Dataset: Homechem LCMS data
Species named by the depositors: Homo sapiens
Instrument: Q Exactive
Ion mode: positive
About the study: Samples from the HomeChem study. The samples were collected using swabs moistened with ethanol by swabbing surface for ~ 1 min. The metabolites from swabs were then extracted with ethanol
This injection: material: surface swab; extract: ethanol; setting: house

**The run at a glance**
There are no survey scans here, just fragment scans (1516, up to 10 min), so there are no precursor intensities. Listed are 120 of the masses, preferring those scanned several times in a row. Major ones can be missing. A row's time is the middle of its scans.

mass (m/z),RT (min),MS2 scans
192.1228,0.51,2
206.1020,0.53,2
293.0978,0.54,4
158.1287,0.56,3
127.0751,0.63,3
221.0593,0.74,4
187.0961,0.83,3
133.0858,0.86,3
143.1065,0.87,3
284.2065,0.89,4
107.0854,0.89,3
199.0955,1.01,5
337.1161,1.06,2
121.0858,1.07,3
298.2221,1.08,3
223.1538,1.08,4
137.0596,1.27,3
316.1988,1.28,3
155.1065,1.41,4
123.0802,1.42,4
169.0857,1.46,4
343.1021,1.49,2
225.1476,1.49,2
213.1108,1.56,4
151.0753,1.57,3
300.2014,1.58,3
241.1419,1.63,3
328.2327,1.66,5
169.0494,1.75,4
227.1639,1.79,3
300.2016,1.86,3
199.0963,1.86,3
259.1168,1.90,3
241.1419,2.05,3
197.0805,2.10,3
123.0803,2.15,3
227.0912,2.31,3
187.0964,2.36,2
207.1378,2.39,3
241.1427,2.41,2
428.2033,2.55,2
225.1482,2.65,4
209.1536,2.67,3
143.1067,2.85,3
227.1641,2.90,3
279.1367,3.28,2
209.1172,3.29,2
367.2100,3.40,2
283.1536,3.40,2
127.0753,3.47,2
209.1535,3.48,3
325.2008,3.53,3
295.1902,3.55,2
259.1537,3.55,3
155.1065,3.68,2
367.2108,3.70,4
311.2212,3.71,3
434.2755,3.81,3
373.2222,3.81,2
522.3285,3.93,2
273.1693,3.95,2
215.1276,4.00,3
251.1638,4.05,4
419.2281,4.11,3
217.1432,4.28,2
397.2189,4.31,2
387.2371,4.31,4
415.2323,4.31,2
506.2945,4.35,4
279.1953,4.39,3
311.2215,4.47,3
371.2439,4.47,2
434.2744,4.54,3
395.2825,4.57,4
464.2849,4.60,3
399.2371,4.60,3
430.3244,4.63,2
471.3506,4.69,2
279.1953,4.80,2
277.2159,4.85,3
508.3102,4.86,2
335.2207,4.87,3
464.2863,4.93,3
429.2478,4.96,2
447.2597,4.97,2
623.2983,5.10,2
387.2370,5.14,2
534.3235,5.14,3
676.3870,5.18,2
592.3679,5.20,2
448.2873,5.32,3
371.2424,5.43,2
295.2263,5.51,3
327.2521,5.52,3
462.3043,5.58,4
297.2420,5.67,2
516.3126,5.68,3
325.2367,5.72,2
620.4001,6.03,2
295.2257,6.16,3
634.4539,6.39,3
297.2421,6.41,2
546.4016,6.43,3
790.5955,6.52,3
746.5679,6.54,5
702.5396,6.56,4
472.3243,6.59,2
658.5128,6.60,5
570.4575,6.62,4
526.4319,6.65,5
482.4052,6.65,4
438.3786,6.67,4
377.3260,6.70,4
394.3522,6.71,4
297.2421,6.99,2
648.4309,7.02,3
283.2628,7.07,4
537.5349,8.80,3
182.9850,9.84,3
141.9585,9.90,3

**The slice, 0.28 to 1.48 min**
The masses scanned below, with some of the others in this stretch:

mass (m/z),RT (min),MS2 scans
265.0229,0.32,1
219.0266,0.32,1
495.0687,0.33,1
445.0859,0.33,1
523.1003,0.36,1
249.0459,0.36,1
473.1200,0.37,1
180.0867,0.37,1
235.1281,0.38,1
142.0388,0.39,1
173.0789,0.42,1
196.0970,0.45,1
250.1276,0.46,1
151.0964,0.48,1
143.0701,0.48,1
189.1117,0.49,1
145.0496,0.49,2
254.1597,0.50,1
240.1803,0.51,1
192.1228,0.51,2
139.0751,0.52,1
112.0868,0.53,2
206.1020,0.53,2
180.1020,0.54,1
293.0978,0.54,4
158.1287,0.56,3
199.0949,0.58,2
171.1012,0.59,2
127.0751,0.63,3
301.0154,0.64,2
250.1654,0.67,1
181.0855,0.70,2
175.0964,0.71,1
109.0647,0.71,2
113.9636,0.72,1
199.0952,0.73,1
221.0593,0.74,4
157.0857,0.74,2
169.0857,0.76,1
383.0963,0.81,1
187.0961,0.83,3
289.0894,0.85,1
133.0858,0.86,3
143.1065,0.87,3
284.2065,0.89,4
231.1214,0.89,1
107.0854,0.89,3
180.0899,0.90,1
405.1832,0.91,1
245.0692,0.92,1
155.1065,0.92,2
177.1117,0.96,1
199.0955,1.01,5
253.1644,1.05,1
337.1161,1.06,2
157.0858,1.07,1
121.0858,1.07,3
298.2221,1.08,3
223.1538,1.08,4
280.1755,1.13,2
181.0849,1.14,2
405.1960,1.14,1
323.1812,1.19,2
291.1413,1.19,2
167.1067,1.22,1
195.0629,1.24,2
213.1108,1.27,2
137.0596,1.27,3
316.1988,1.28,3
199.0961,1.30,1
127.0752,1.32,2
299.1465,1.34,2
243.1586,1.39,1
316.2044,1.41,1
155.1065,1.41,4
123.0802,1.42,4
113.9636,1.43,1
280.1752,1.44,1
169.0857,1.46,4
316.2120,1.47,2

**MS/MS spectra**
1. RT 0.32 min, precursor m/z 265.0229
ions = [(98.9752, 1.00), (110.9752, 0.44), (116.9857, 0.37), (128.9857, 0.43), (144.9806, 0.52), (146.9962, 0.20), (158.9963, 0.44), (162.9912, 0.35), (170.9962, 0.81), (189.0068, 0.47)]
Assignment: Reads as calcium adduct ion (CaC7H13O8+). Confidence 0.97.

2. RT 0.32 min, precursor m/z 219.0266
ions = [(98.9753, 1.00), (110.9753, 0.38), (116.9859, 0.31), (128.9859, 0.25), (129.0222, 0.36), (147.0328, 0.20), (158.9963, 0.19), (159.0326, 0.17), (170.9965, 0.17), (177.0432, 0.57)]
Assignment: Tentative composition C6H12KO6+. The call may need more than this one scan. Some main peaks are unassigned, so the spectrum may be mixed.

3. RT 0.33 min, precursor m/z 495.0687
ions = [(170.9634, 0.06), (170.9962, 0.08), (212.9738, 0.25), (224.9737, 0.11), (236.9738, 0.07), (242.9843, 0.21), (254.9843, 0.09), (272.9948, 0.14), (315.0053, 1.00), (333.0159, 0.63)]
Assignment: Precursor loses C6H10O5 to 333.0159, C6H12O6 to 315.0053.

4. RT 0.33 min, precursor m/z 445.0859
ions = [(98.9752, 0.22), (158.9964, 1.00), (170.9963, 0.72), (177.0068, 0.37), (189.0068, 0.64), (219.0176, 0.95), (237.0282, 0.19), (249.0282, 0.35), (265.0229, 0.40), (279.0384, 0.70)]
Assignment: Precursor loses C6H12O6 to 265.0229. Ranked ion formulas (unconfirmed): C11H27O14P2+, score 0.14.

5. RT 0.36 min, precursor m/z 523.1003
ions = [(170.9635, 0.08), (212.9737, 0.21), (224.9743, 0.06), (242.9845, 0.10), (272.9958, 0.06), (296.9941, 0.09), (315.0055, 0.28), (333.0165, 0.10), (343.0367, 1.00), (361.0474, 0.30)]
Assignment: Precursor loses C6H10O5 to 361.0474, C6H12O6 to 343.0367.

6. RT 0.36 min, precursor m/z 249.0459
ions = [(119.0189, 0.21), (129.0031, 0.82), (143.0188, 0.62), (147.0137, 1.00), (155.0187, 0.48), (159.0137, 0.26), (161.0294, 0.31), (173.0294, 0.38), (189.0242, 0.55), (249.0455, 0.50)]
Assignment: Precursor loses C2H4O2 to 189.0242.

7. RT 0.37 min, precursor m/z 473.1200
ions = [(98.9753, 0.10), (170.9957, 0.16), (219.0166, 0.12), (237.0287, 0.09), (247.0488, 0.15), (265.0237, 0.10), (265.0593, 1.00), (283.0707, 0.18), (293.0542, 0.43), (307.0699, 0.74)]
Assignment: Ranked ion formulas (unconfirmed): C14H27N4O10P2+, score 0.49.

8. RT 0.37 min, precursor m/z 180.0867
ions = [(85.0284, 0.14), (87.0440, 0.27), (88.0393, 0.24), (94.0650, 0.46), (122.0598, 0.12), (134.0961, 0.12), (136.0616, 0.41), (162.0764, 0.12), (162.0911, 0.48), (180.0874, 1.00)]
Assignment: Composition C6H14NO5+; not identified further. This scan alone may not settle the call.

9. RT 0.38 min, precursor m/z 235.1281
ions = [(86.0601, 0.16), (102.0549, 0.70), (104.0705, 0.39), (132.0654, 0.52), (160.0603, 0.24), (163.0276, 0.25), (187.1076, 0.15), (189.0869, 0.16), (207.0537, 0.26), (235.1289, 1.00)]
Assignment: Composition C9H19N2O5+; not identified further. Confidence 0.99.
Assigned peaks: 86.0601 C4H8NO+; 102.0549 C4H8NO2+; 104.0705 C4H10NO2+; 132.0654 C5H10NO3+; 160.0603 C6H10NO4+ (loss of C3H9NO); 187.1076 C8H15N2O3+ (loss of CH4O2); 189.0869 C7H13N2O4+ (loss of C2H6O); 235.1289 C9H19N2O5+ (precursor)

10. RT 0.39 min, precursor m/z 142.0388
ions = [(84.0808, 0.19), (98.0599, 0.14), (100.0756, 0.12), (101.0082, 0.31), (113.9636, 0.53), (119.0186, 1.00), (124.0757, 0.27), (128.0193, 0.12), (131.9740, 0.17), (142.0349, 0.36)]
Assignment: Unknown.

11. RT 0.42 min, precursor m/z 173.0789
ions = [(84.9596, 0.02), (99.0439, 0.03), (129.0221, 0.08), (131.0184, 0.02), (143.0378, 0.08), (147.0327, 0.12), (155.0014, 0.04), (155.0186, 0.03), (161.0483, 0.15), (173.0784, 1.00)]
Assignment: By mass alone: 99.0439 C5H7O2+.

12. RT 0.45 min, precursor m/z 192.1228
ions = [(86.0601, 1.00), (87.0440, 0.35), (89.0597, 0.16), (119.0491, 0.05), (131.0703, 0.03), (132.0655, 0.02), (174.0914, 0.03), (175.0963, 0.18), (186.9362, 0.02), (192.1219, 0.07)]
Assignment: Composition C8H18NO4+; not identified further. Confidence 1.00.
Assigned peaks: 86.0601 C4H8NO+; 87.0440 C4H7O2+; 89.0597 C4H9O2+; 175.0963 C8H15O4+ (loss of NH3); 192.1219 C8H18NO4+ (precursor)

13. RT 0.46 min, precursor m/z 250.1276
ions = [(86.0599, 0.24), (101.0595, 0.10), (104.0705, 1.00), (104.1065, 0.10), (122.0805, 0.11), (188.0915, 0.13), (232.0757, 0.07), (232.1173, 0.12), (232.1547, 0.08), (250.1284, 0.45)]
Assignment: Ion C10H20NO6+, likely [M+H]+ of C10H19NO6; structure open. Confidence 0.84.
Assigned peaks: 86.0599 C4H8NO+; 101.0595 C5H9O2+; 104.0705 C4H10NO2+; 104.1065 C5H14NO+; 122.0805 C4H12NO3+; 188.0915 C8H14NO4+ (loss of C2H6O2); 232.1173 C10H18NO5+ (loss of H2O); 250.1284 C10H20NO6+ (precursor)

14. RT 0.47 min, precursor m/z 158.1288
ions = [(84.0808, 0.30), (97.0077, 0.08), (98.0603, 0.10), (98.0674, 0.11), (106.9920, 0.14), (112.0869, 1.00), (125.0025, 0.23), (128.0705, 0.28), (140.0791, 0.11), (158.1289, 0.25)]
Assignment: Tentative composition C7H16N3O+. Confidence 0.81.
Assigned peaks: 84.0808 C5H10N+ (loss of C2H6N2O); 98.0603 C5H8NO+ (loss of C2H8N2); 112.0869 C5H10N3+ (loss of C2H6O); 158.1289 C7H16N3O+ (precursor)

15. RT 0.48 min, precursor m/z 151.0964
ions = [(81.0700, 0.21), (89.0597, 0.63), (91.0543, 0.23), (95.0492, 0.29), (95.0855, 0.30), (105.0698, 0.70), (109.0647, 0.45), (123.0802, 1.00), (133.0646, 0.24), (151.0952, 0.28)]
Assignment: Tentative composition C6H15O4+.

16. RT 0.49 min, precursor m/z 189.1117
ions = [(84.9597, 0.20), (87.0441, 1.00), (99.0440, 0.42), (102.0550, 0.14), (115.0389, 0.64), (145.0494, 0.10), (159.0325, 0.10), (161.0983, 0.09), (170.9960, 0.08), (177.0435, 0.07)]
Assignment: Ion C9H17O4+, likely [M+H]+ of C9H16O4; structure open. Confidence 0.77.
Chance of each structure for C9H16O4 [M+H]+: Diethyl glutarate, CCOC(=O)CCCC(=O)OCC 0.18; 5-butoxy-5-oxopentanoic acid, CCCCOC(=O)CCCC(=O)O 0.04; other 0.78
Assigned peaks: 87.0441 C4H7O2+; 99.0440 C5H7O2+ (loss of C4H10O2); 115.0389 C5H7O3+ (loss of C4H10O); 145.0494 C6H9O4+ (loss of C3H8)

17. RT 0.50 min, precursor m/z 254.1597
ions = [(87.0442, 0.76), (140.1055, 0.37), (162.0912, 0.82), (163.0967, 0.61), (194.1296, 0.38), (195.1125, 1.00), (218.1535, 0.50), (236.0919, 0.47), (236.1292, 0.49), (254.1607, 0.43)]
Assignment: Tentative composition C11H20N5O2+. This scan alone may not settle the call. Confidence 0.56.
Chance of each structure for C11H19N5O2 [M+H]+: Verpacamide A, NC(N)=NCCCC1NC(=O)C2CCCN2C1=O 0.32; other 0.68
Assigned peaks: 87.0442 C4H7O2+; 163.0967 C8H11N4+ (loss of C3H9NO2); 194.1296 C10H16N3O+ (loss of CH4N2O); 195.1125 C10H15N2O2+ (loss of CH5N3); 254.1607 C11H20N5O2+ (precursor)

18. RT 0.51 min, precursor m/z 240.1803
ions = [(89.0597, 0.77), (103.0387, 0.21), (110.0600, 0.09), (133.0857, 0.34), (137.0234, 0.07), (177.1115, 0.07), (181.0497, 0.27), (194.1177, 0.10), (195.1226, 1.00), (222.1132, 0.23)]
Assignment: Tentatively 3,6,9,12-Tetraoxatetradecan-1-ol, CCOCCOCCOCCOCCO (C10H22O5, [M+NH4]+). Confidence 0.61. Likely class: Organooxygen compounds.
Chance of each structure for C10H22O5 [M+NH4]+: 3,6,9,12-Tetraoxatetradecan-1-ol, CCOCCOCCOCCOCCO 0.61; other 0.39
Assigned peaks: 89.0597 C4H9O2+; 103.0387 C4H7O3+; 177.1115 C8H17O4+; 195.1226 C8H19O5+ (loss of C2H7N)

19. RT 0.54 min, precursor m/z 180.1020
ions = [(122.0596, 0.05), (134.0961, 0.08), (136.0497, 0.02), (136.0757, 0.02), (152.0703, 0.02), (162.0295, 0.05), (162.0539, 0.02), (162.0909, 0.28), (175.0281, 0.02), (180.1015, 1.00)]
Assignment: Ion C10H14NO2+, likely [M+H]+ of C10H13NO2; structure open. Confidence 0.88.
Chance of each structure for C10H13NO2 [M+H]+: fusaric acid, CCCCc1ccc(C(=O)O)nc1 0.09; 3-(5-ethyl-2-pyridinyl)propanoic acid, CCc1ccc(CCC(=O)O)nc1 0.04; other 0.87
Assigned peaks: 122.0596 C7H8NO+ (loss of C3H6O); 134.0961 C9H12N+ (loss of CH2O2); 136.0757 C8H10NO+ (loss of C2H4O); 152.0703 C8H10NO2+ (loss of C2H4); 162.0909 C10H12NO+ (loss of H2O); 180.1015 C10H14NO2+ (precursor)

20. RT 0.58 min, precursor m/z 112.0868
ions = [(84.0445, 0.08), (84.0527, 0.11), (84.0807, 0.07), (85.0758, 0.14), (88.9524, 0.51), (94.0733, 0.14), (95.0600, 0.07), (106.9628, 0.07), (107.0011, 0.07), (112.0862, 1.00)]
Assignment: Ion C5H10N3+, likely [M+H]+ of C5H9N3; structure open.

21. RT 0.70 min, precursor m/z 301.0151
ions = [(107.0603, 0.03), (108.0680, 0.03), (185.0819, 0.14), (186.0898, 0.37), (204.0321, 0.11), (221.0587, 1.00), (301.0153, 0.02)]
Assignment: Precursor loses SO3 to 221.0587. Ranked ion formulas (unconfirmed): C10H10ClN4O3S+, score 0.29.

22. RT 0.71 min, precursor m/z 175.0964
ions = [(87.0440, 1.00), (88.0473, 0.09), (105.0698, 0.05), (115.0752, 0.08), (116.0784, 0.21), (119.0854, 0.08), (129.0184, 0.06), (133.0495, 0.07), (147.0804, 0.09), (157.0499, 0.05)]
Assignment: Ion C8H15O4+, likely [M+H]+ of C8H14O4; structure open. Confidence 0.76.
Assigned peaks: 87.0440 C4H7O2+ (loss of C4H8O2); 115.0752 C6H11O2+ (loss of C2H4O2); 133.0495 C5H9O4+ (loss of C3H6)

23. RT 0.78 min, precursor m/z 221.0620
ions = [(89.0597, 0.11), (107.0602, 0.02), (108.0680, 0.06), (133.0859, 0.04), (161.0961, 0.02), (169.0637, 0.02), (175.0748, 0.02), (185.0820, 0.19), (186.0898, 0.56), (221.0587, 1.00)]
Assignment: By mass alone: 89.0597 C4H9O2+. Possible markers: 89.0597 (polyethylene glycol unit).

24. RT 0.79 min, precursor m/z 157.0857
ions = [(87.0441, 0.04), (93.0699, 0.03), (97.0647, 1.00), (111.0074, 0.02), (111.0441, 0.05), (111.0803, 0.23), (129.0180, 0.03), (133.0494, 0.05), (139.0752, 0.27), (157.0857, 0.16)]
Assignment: Composition C8H13O3+; not identified further. This scan alone may not settle the call. Confidence 0.98.
Assigned peaks: 87.0441 C4H7O2+ (loss of C4H6O); 97.0647 C6H9O+ (loss of C2H4O2); 111.0441 C6H7O2+ (loss of C2H6O); 111.0803 C7H11O+ (loss of CH2O2); 139.0752 C8H11O2+ (loss of H2O); 157.0857 C8H13O3+ (precursor)

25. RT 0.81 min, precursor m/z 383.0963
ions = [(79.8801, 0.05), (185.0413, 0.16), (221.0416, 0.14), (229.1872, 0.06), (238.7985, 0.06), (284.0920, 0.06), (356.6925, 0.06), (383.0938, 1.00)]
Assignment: [M+Na]+ of C15H20O10; a weak lead is COc1cc(C(=O)OC2OC(CO)C(O)C(O)C2O)cc(O)c1OC or something close to it. This scan alone may not settle the call. Confidence 0.68.
Assigned peaks: 185.0413 C6H10NaO5+; 221.0416 C9H10NaO5+; 383.0938 C15H20NaO10+ (precursor)

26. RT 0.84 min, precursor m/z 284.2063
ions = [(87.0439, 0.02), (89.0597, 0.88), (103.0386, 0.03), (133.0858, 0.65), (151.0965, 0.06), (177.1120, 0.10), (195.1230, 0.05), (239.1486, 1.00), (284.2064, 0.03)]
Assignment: Tentatively 3,6,9,12,15-Pentaoxaheptadecan-1-ol, CCOCCOCCOCCOCCOCCO (C12H26O6, [M+NH4]+). Confidence 0.55.
Chance of each structure for C12H26O6 [M+NH4]+: 3,6,9,12,15-Pentaoxaheptadecan-1-ol, CCOCCOCCOCCOCCOCCO 0.55; other 0.45
Assigned peaks: 89.0597 C4H9O2+; 133.0858 C6H13O3+; 151.0965 C6H15O4+; 195.1230 C8H19O5+ (loss of C4H11NO); 239.1486 C10H23O6+ (loss of C2H7N); 284.2064 C12H30NO6+ (precursor)

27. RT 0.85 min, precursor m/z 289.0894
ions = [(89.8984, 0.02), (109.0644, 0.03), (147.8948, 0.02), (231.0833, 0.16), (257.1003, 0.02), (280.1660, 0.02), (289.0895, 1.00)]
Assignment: Tentative composition C10H18NaO8+. Confidence 0.51.
Assigned peaks: 109.0644 C7H9O+; 231.0833 C8H16NaO6+ (loss of C2H2O2); 289.0895 C10H18NaO8+ (precursor)

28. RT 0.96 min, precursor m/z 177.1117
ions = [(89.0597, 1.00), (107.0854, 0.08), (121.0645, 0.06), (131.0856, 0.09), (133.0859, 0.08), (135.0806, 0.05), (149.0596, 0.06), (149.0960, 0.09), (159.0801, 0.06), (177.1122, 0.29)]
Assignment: Composition C8H17O4+; not identified further. Confidence 0.94.
Assigned peaks: 89.0597 C4H9O2+ (loss of C4H8O2); 133.0859 C6H13O3+ (loss of C2H4O); 177.1122 C8H17O4+ (precursor)

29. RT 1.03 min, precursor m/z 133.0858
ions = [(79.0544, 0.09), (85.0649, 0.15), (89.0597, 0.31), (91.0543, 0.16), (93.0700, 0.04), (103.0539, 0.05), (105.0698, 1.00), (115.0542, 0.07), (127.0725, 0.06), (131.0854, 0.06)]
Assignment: Composition C6H13O3+; not identified further.

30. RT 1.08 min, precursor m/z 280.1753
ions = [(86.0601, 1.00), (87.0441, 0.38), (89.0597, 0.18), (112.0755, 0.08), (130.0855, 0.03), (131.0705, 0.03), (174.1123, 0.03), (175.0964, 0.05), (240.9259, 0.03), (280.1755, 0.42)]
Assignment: Composition C12H26NO6+; not identified further. Confidence 0.96.
Assigned peaks: 86.0601 C4H8NO+; 87.0441 C4H7O2+; 89.0597 C4H9O2+; 112.0755 C6H10NO+; 175.0964 C8H15O4+; 280.1755 C12H26NO6+ (precursor)

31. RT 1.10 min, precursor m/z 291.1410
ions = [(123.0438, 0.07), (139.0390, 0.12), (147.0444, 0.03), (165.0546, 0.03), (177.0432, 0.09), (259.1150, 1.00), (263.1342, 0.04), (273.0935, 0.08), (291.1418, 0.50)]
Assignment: Composition C11H24NaO7+; not identified further. This ion alone may not settle the call. Confidence 0.92.
Assigned peaks: 123.0438 C7H7O2+; 139.0390 C7H7O3+; 259.1150 C10H20NaO6+ (loss of CH4O); 291.1418 C11H24NaO7+ (precursor)

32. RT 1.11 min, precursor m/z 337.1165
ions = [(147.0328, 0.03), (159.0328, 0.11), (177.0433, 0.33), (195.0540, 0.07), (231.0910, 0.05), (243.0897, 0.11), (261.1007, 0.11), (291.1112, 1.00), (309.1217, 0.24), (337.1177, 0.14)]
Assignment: Reads as metal adduct ion. Confidence 0.70.

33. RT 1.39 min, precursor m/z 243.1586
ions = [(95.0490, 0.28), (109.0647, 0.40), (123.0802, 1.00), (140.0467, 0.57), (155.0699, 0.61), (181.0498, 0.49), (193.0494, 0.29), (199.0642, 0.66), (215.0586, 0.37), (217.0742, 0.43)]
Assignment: Ion C13H23O4+, likely [M+H]+ of C13H22O4; structure open. Confidence 0.78.
Assigned peaks: 95.0490 C6H7O+; 109.0647 C7H9O+; 123.0802 C8H11O+; 140.0467 C7H8O3+•; 155.0699 C8H11O3+ (loss of C5H12O)

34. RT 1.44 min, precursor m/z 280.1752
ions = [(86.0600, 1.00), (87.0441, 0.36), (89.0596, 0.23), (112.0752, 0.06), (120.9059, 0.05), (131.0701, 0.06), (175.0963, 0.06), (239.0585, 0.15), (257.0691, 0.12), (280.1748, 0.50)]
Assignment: Ion C12H26NO6+, likely [M+H]+ of C12H25NO6; structure open. Confidence 0.94.
Chance of each structure for C12H25NO6 [M+H]+: NCCCC(=O)OCCOCCOCCOCCO 0.36; CC(=O)NCCOCCOCCOCCOCCO (in silico) 0.08; 4-[2-[2-[2-(2-hydroxyethoxy)ethoxy]ethoxy]ethoxy]butanamide, NC(=O)CCCOCCOCCOCCOCCO 0.05; other 0.51
Assigned peaks: 86.0600 C4H8NO+; 87.0441 C4H7O2+; 89.0596 C4H9O2+; 112.0752 C6H10NO+; 131.0701 C6H11O3+; 175.0963 C8H15O4+; 280.1748 C12H26NO6+ (precursor)

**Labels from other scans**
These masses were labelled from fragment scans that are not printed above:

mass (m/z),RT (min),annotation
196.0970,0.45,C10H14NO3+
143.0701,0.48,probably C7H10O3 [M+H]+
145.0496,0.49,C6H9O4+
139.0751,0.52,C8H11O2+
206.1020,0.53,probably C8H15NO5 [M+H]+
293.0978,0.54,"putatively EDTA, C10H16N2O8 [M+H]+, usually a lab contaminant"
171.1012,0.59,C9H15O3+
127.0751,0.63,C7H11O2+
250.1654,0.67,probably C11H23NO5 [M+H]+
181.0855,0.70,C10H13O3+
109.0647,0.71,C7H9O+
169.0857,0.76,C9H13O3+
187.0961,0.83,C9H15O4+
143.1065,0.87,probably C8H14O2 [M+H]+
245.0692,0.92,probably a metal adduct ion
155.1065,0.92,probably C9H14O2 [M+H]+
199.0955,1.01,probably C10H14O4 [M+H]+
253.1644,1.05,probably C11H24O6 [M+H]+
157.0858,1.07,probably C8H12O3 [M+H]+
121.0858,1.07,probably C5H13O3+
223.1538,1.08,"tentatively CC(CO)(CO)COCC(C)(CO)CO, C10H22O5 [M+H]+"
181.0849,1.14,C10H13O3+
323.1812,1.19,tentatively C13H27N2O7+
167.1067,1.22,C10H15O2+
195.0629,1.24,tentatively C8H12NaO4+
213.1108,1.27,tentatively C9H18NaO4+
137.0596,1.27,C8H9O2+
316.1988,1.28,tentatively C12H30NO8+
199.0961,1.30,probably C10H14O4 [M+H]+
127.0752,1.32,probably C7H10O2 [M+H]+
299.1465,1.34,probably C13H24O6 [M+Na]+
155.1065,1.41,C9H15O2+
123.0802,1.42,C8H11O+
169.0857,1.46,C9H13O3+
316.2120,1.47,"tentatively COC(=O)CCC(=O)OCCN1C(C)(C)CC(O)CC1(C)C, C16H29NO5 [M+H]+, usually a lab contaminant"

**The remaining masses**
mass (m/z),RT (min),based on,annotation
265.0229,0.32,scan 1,probably a calcium adduct ion
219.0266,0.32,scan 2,tentatively C6H12KO6+ (the spectrum may be mixed)
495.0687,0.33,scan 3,not assigned
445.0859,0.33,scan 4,not assigned
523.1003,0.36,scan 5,not assigned
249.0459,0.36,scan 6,not assigned
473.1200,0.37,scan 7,not assigned
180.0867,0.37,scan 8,probably C6H14NO5+
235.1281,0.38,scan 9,C9H19N2O5+
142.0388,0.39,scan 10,not assigned
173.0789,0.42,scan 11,not assigned
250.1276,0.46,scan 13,probably C10H19NO6 [M+H]+
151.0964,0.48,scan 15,tentatively C6H15O4+
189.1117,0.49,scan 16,probably C9H16O4 [M+H]+
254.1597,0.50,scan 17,tentatively C11H20N5O2+
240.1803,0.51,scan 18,"tentatively 3,6,9,12-Tetraoxatetradecan-1-ol, C10H22O5 [M+NH4]+, usually a lab contaminant"
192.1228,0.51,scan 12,C8H18NO4+
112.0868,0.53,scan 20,probably C5H9N3 [M+H]+
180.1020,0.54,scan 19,probably C10H13NO2 [M+H]+
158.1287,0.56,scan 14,tentatively C7H16N3O+
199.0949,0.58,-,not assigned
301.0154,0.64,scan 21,not assigned
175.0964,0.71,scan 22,probably C8H14O4 [M+H]+
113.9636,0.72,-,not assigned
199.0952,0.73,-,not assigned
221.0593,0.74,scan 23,not assigned
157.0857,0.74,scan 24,probably C8H13O3+
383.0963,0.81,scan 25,"tentatively COc1cc(C(=O)OC2OC(CO)C(O)C(O)C2O)cc(O)c1OC or an isomer, C15H20O10 [M+Na]+"
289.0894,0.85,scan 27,tentatively C10H18NaO8+
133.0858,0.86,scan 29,probably C6H13O3+
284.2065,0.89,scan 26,"tentatively 3,6,9,12,15-Pentaoxaheptadecan-1-ol, C12H26O6 [M+NH4]+, usually a lab contaminant"
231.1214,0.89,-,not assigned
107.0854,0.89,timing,probably [M+H-2H2O]+ of the molecule that gives 143.1065 (C8H14O2)
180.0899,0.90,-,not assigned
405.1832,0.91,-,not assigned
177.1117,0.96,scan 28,C8H17O4+
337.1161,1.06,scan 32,probably a metal adduct ion
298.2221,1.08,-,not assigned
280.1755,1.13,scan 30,C12H26NO6+
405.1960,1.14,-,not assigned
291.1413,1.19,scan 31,probably C11H24NaO7+
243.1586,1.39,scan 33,probably C13H22O4 [M+H]+
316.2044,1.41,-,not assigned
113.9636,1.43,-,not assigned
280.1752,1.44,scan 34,probably C12H25NO6 [M+H]+

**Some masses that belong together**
- At 0.87 min, 2 masses probably come from one molecule, C8H14O2: 143.1065 [M+H]+ and 107.0854 [M+H-2H2O]+.